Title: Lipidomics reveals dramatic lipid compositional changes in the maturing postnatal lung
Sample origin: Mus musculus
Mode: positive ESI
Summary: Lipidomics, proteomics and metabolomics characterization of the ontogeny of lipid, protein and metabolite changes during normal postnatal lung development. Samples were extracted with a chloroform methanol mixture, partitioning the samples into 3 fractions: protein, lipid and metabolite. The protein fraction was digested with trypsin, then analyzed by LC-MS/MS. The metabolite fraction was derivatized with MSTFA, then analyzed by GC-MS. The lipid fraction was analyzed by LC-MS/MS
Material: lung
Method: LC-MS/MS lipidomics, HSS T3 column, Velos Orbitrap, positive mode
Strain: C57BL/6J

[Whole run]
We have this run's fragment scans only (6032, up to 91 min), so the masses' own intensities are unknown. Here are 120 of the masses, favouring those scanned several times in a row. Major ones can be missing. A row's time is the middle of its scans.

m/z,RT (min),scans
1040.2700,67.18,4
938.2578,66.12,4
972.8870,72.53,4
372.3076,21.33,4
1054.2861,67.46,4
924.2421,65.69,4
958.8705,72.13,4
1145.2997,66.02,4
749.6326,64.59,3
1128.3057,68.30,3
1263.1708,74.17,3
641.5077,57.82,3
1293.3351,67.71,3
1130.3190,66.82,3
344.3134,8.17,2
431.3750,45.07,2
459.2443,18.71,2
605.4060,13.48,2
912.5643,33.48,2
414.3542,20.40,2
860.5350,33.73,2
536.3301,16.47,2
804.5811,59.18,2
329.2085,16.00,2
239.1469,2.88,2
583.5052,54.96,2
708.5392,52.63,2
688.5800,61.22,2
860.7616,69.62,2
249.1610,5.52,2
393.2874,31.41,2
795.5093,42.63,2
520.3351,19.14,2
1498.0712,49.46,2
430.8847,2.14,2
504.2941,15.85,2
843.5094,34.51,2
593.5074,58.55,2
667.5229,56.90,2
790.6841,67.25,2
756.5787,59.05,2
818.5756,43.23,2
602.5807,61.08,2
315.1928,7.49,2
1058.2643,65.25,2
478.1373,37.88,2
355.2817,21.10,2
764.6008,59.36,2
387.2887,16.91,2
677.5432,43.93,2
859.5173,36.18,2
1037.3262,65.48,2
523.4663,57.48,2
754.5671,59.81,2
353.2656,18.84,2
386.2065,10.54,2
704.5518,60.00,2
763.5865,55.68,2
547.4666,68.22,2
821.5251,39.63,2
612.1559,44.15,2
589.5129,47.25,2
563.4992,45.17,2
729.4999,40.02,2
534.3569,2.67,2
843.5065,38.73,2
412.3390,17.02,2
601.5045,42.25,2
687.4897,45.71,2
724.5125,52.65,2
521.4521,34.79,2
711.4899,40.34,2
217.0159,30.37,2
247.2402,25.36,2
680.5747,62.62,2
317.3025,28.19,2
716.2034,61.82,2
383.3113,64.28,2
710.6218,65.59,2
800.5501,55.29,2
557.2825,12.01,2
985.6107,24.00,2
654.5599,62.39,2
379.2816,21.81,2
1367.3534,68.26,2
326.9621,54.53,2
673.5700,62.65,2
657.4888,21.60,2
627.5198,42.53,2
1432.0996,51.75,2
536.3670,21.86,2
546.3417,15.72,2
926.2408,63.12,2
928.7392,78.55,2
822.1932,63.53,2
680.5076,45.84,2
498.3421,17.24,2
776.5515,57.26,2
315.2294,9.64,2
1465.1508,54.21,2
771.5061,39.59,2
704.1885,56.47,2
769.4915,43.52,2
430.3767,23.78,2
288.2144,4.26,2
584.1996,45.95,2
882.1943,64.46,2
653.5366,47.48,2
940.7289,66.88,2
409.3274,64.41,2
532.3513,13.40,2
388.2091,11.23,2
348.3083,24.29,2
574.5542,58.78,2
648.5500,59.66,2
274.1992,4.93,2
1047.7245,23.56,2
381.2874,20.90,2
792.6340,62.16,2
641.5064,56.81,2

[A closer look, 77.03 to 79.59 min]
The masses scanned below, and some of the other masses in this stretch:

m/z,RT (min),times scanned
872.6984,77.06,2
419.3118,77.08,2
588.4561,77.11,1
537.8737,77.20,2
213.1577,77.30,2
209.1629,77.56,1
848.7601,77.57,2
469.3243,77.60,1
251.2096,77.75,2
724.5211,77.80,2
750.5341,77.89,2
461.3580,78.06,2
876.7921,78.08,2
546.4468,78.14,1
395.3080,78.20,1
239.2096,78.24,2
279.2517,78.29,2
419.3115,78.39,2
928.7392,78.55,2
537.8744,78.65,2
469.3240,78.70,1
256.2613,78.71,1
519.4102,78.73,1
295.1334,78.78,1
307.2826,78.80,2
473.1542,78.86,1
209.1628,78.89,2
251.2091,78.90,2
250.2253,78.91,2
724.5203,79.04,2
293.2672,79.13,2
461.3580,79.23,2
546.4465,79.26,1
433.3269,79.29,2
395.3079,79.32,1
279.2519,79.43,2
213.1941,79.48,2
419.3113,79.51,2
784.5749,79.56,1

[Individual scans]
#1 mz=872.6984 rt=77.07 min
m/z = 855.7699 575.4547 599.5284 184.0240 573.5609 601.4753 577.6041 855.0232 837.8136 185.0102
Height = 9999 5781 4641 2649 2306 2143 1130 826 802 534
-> Tentative composition C50H99NO8P+. A better scan would help confirm this.

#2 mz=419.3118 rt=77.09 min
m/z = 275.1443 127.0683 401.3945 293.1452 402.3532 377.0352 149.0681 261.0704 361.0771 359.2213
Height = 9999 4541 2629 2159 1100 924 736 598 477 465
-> Tentative composition C26H43O4+. Some main peaks are unassigned, so the spectrum may be mixed.

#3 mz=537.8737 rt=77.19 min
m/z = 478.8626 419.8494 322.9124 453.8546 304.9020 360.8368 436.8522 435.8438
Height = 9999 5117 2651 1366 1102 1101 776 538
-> Likely inorganic or metal-containing ion.

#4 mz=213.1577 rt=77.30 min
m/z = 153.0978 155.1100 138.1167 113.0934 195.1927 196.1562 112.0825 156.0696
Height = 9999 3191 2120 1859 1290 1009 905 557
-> Tentative composition C11H21N2O2+. Some main peaks are unassigned, so the spectrum may be mixed.

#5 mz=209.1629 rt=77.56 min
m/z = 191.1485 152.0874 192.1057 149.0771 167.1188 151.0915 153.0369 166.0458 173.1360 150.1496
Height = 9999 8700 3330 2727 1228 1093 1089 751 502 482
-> Ion formula C12H21N2O+; adduct and structure open. A better scan would help confirm this. Some main peaks are unassigned, so the spectrum may be mixed.

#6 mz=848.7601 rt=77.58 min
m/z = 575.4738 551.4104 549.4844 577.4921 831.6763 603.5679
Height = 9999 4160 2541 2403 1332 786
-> Ion formula C53H102NO6+; adduct and structure open. A better scan would help confirm this. Some main peaks are unassigned, so the spectrum may be mixed.

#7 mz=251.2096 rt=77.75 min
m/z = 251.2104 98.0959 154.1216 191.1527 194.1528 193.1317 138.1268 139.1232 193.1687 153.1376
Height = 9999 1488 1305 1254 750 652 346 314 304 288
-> Formula C15H26N2O ([M+H]+), rings plus double bonds: 4. No structure assigned.
Peak assignments: 251.2104: C15H27N2O+ (precursor); 194.1528: C12H20NO+; 193.1687: C12H21N2+; 193.1317: C11H17N2O+; 191.1527: C12H19N2+; 154.1216: C9H16NO+; 153.1376: C9H17N2+; 138.1268: C9H16N+; 98.0959: C6H12N+

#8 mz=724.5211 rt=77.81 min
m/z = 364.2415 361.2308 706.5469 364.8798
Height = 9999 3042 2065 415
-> Ion formula C41H75NO7P+; adduct and structure open. A better scan would help confirm this.

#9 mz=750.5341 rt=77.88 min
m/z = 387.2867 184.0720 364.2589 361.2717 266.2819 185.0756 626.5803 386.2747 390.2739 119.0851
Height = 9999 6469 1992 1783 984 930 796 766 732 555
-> Ion formula C43H77NO7P+; adduct and structure open.
Peak assignments: 390.2739: C20H41NO4P+; 387.2867: C25H39O3+; 364.2589: C18H39NO4P+; 361.2717: C23H37O3+; 266.2819: C18H36N+; 184.0720: C5H15NO4P+; 119.0851: C9H11+

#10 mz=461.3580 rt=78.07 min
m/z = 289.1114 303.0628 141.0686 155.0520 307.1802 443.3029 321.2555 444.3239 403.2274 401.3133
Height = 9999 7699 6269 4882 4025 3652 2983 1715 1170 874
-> Ion formula C29H49O4+; adduct and structure open. A better scan would help confirm this. Some main peaks are unassigned, so the spectrum may be mixed.

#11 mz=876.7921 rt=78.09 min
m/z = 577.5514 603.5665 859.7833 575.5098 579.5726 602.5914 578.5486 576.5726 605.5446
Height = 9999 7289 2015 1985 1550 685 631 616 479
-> Tentative composition C55H106NO6+.
Peak assignments: 605.5446: C39H73O4+; 603.5665: C40H75O3+; 578.5486: C37H72NO3+; 577.5514: C38H73O3+

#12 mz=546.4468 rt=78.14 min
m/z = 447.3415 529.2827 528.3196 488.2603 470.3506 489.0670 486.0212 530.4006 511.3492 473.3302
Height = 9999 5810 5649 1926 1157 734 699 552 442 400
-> Tentative composition C34H60NO4+. Some main peaks are unassigned, so the spectrum may be mixed.

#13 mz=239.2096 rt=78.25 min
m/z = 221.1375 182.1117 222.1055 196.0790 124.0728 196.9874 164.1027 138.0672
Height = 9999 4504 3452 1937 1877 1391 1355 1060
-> Ion formula C14H27N2O+; adduct and structure open. A better scan would help confirm this. Some main peaks are unassigned, so the spectrum may be mixed.

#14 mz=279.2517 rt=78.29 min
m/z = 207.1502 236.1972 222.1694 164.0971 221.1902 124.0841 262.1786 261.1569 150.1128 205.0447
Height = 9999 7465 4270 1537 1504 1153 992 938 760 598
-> Tentative composition C16H31N4+. A better scan would help confirm this. Some main peaks are unassigned, so the spectrum may be mixed.

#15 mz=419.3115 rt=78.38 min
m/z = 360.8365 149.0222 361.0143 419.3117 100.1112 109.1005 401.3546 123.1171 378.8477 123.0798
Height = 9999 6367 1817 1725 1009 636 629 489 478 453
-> Tentative composition C26H43O4+. Some main peaks are unassigned, so the spectrum may be mixed.

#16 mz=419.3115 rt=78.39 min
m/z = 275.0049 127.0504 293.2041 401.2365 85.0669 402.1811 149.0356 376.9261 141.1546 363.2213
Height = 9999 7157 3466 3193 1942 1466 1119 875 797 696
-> Ion formula C26H43O4+; adduct and structure open. A better scan would help confirm this. Some main peaks are unassigned, so the spectrum may be mixed.

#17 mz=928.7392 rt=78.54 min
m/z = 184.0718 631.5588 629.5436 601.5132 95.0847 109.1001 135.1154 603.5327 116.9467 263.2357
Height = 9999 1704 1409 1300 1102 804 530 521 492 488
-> By mass alone: 135.1154 C10H15+, 109.1001 C8H13+, 95.0847 C7H11+. No confident formula. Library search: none.

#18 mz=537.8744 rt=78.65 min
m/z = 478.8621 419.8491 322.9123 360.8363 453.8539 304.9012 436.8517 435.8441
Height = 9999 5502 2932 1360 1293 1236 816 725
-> Likely inorganic or metal-containing ion.

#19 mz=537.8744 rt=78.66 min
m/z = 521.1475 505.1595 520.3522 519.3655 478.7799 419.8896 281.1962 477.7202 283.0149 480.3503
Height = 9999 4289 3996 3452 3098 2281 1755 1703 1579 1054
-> Likely inorganic or metal-containing ion. A better scan would help confirm this.

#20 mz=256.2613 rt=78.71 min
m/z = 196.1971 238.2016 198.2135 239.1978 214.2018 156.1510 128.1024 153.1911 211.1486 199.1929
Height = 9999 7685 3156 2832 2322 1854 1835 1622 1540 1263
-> Tentative composition C16H34NO+. Some main peaks are unassigned, so the spectrum may be mixed.

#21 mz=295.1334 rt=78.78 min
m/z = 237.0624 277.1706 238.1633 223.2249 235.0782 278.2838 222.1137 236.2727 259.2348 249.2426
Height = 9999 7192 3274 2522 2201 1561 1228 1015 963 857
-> Likely siloxane background ion. A better scan would help confirm this.

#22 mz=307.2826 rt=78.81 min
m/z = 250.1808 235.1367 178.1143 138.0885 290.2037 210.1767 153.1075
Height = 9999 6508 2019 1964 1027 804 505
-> Ion formula C18H35N4+; adduct and structure open. A better scan would help confirm this. Some main peaks are unassigned, so the spectrum may be mixed.

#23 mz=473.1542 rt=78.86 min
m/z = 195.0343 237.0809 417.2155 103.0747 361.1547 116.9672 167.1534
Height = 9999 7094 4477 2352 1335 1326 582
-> The ion at 237.0809 would be the monomer if this is a proton-bound dimer. By mass alone: 167.1534 C10H19N2+, 103.0747 C5H11O2+. No confident formula. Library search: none.

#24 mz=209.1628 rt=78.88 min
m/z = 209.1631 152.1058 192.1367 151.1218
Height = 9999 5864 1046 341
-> Likely formula C12H20N2O ([M+H]+, ion C12H21N2O+).
Peak assignments: 209.1631: C12H21N2O+ (precursor); 192.1367: C12H18NO+; 152.1058: C9H14NO+; 151.1218: C9H15N2+

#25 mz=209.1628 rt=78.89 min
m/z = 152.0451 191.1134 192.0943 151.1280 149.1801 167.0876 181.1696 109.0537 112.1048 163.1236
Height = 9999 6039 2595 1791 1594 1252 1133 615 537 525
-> Ion formula C12H21N2O+; adduct and structure open. A better scan would help confirm this. Some main peaks are unassigned, so the spectrum may be mixed.

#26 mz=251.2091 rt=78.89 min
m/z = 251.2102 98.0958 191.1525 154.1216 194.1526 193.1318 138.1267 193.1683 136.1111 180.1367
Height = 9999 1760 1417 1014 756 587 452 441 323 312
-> Formula candidates: C15H27N2O+ 0.88. The first would be C15H26N2O as [M+H]+. Under C15H27N2O+: fragments: 194.1526 C12H20NO+, 193.1683 C12H21N2+, 193.1318 C11H17N2O+, 191.1525 C12H19N2+, 180.1367 C11H18NO+, 154.1216 C9H16NO+, 138.1267 C9H16N+, 136.1111 C9H14N+, 98.0958 C6H12N+. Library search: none.

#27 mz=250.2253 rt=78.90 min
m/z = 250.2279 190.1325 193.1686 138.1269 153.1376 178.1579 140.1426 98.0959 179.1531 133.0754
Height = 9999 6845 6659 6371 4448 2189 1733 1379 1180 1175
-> By mass alone: 153.1376 C9H17N2+, 140.1426 C9H18N+, 138.1269 C9H16N+, 98.0959 C6H12N+. No confident formula. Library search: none.

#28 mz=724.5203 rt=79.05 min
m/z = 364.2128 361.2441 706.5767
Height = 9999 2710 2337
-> Ion formula C41H75NO7P+; adduct and structure open. A better scan would help confirm this.
Peak assignments: 364.2128: C21H33O3P+•

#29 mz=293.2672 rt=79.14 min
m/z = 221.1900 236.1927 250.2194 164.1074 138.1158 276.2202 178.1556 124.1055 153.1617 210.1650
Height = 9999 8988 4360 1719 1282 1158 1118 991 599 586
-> Ion formula C17H33N4+; adduct and structure open. A better scan would help confirm this. Some main peaks are unassigned, so the spectrum may be mixed.

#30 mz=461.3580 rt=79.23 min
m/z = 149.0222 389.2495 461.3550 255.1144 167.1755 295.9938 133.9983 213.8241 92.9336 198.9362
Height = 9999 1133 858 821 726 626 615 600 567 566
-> Likely formula C29H48O4 ([M+H]+, ion C29H49O4+).
Candidates for C29H48O4 [M+H]+, with the chance of each: 1-O-decyl 2-O-undecyl benzene-1,2-dicarboxylate, CCCCCCCCCCCOC(=O)c1ccccc1C(=O)OCCCCCCCCCC, p=0.20; 2-henicosoxycarbonylbenzoic acid, CCCCCCCCCCCCCCCCCCCCCOC(=O)c1ccccc1C(=O)O, p=0.07; not listed, p=0.73
Peak assignments: 461.3550: C29H49O4+ (precursor); 149.0222: C8H5O3+

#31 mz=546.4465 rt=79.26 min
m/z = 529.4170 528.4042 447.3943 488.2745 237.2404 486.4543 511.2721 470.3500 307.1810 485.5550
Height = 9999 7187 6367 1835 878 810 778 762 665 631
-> Tentative composition C34H60NO4+.

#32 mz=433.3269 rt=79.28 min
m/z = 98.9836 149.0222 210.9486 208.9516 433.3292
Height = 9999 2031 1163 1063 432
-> Tentative composition C27H45O4+. A better scan would help confirm this. Some main peaks are unassigned, so the spectrum may be mixed.

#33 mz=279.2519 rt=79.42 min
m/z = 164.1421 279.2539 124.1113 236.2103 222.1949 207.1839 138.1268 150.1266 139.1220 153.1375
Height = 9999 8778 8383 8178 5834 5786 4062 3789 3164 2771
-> Likely formula C16H30N4 ([M+H]+, ion C16H31N4+).
Peak assignments: 279.2539: C16H31N4+ (precursor); 236.2103: C14H26N3+; 222.1949: C13H24N3+; 207.1839: C13H23N2+; 164.1421: C11H18N+; 153.1375: C9H17N2+; 150.1266: C10H16N+; 139.1220: C8H15N2+; 138.1268: C9H16N+; 124.1113: C8H14N+

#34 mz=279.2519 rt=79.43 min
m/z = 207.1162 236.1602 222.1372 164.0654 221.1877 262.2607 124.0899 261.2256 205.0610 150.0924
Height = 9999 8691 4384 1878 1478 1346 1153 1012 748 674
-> Tentative composition C16H31N4+. A better scan would help confirm this. Some main peaks are unassigned, so the spectrum may be mixed.

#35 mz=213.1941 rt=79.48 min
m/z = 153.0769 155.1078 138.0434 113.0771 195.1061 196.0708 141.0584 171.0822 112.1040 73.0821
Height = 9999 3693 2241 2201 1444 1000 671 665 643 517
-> Tentative composition C12H25N2O+. A better scan would help confirm this. Some main peaks are unassigned, so the spectrum may be mixed.

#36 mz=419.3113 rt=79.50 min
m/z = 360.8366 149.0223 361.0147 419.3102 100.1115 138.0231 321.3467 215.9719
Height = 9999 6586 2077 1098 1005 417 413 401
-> Likely formula C26H42O4 ([M+H]+, ion C26H43O4+).

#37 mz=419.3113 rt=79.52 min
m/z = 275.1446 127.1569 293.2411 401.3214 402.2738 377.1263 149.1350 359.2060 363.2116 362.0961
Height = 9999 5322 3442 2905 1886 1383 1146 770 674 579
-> Ion formula C26H43O4+; adduct and structure open. A better scan would help confirm this. Some main peaks are unassigned, so the spectrum may be mixed.

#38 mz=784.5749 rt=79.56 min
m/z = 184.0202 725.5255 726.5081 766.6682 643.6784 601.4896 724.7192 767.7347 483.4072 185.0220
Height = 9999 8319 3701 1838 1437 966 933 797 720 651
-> Tentatively the lipid PC 34:0 (C42H84NO8P, [M+Na]+).
Peak assignments: 184.0202: C5H7NNaO5+

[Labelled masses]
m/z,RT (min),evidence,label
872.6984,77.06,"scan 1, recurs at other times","tentatively C50H99NO8P+ (perhaps background, or a peak's tail)"
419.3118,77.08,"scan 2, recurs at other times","tentatively C26H43O4+ (the spectrum may be mixed) (perhaps background, or a peak's tail)"
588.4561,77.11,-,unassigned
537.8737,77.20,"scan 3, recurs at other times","probably an inorganic or metal-containing ion (perhaps background, or a peak's tail)"
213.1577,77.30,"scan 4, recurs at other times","tentatively C11H21N2O2+ (the spectrum may be mixed) (perhaps background, or a peak's tail)"
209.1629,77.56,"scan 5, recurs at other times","probably C12H21N2O+ (the spectrum may be mixed) (perhaps background, or a peak's tail)"
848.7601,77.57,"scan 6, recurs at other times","probably C53H102NO6+ (the spectrum may be mixed) (perhaps background, or a peak's tail)"
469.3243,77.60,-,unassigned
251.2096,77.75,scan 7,probably C15H26N2O [M+H]+
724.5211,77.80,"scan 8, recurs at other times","probably C41H75NO7P+ (perhaps background, or a peak's tail)"
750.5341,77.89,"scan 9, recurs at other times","C43H77NO7P+ (perhaps background, or a peak's tail)"
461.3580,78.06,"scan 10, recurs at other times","probably C29H49O4+ (the spectrum may be mixed) (perhaps background, or a peak's tail)"
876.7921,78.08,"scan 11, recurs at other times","tentatively C55H106NO6+ (perhaps background, or a peak's tail)"
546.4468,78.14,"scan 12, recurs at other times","tentatively C34H60NO4+ (the spectrum may be mixed) (perhaps background, or a peak's tail)"
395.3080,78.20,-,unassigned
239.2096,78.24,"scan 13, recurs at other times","probably C14H27N2O+ (the spectrum may be mixed) (perhaps background, or a peak's tail)"
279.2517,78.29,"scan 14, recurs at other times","tentatively C16H31N4+ (the spectrum may be mixed) (perhaps background, or a peak's tail)"
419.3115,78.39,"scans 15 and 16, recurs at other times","tentatively C26H43O4+ (the spectrum may be mixed) (perhaps background, or a peak's tail)"
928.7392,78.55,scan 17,unassigned
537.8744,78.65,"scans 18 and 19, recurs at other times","probably an inorganic or metal-containing ion (perhaps background, or a peak's tail)"
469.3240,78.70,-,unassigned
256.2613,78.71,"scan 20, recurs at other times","tentatively C16H34NO+ (the spectrum may be mixed) (perhaps background, or a peak's tail)"
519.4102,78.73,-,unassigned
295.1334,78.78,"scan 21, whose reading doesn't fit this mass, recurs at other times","unassigned (perhaps background, or a peak's tail)"
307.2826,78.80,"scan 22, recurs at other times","probably C18H35N4+ (the spectrum may be mixed) (perhaps background, or a peak's tail)"
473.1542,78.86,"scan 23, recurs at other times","unassigned (perhaps background, or a peak's tail)"
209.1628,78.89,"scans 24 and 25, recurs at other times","probably C12H20N2O [M+H]+ (perhaps background, or a peak's tail)"
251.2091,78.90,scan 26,unassigned
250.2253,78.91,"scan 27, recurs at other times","unassigned (perhaps background, or a peak's tail)"
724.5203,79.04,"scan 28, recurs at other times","probably C41H75NO7P+ (perhaps background, or a peak's tail)"
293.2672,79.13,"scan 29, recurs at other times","probably C17H33N4+ (the spectrum may be mixed) (perhaps background, or a peak's tail)"
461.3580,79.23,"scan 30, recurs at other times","probably C29H48O4 [M+H]+ (perhaps background, or a peak's tail)"
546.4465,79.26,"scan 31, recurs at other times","tentatively C34H60NO4+ (perhaps background, or a peak's tail)"
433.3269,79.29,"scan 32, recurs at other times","tentatively C27H45O4+ (the spectrum may be mixed) (perhaps background, or a peak's tail)"
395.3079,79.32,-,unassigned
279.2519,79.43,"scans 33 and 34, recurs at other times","probably C16H30N4 [M+H]+ (perhaps background, or a peak's tail)"
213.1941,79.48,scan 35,tentatively C12H25N2O+ (the spectrum may be mixed)
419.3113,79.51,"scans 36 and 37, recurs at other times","probably C26H42O4 [M+H]+ (perhaps background, or a peak's tail)"
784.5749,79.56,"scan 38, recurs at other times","tentatively PC 34:0, C42H84NO8P [M+Na]+ (perhaps background, or a peak's tail)"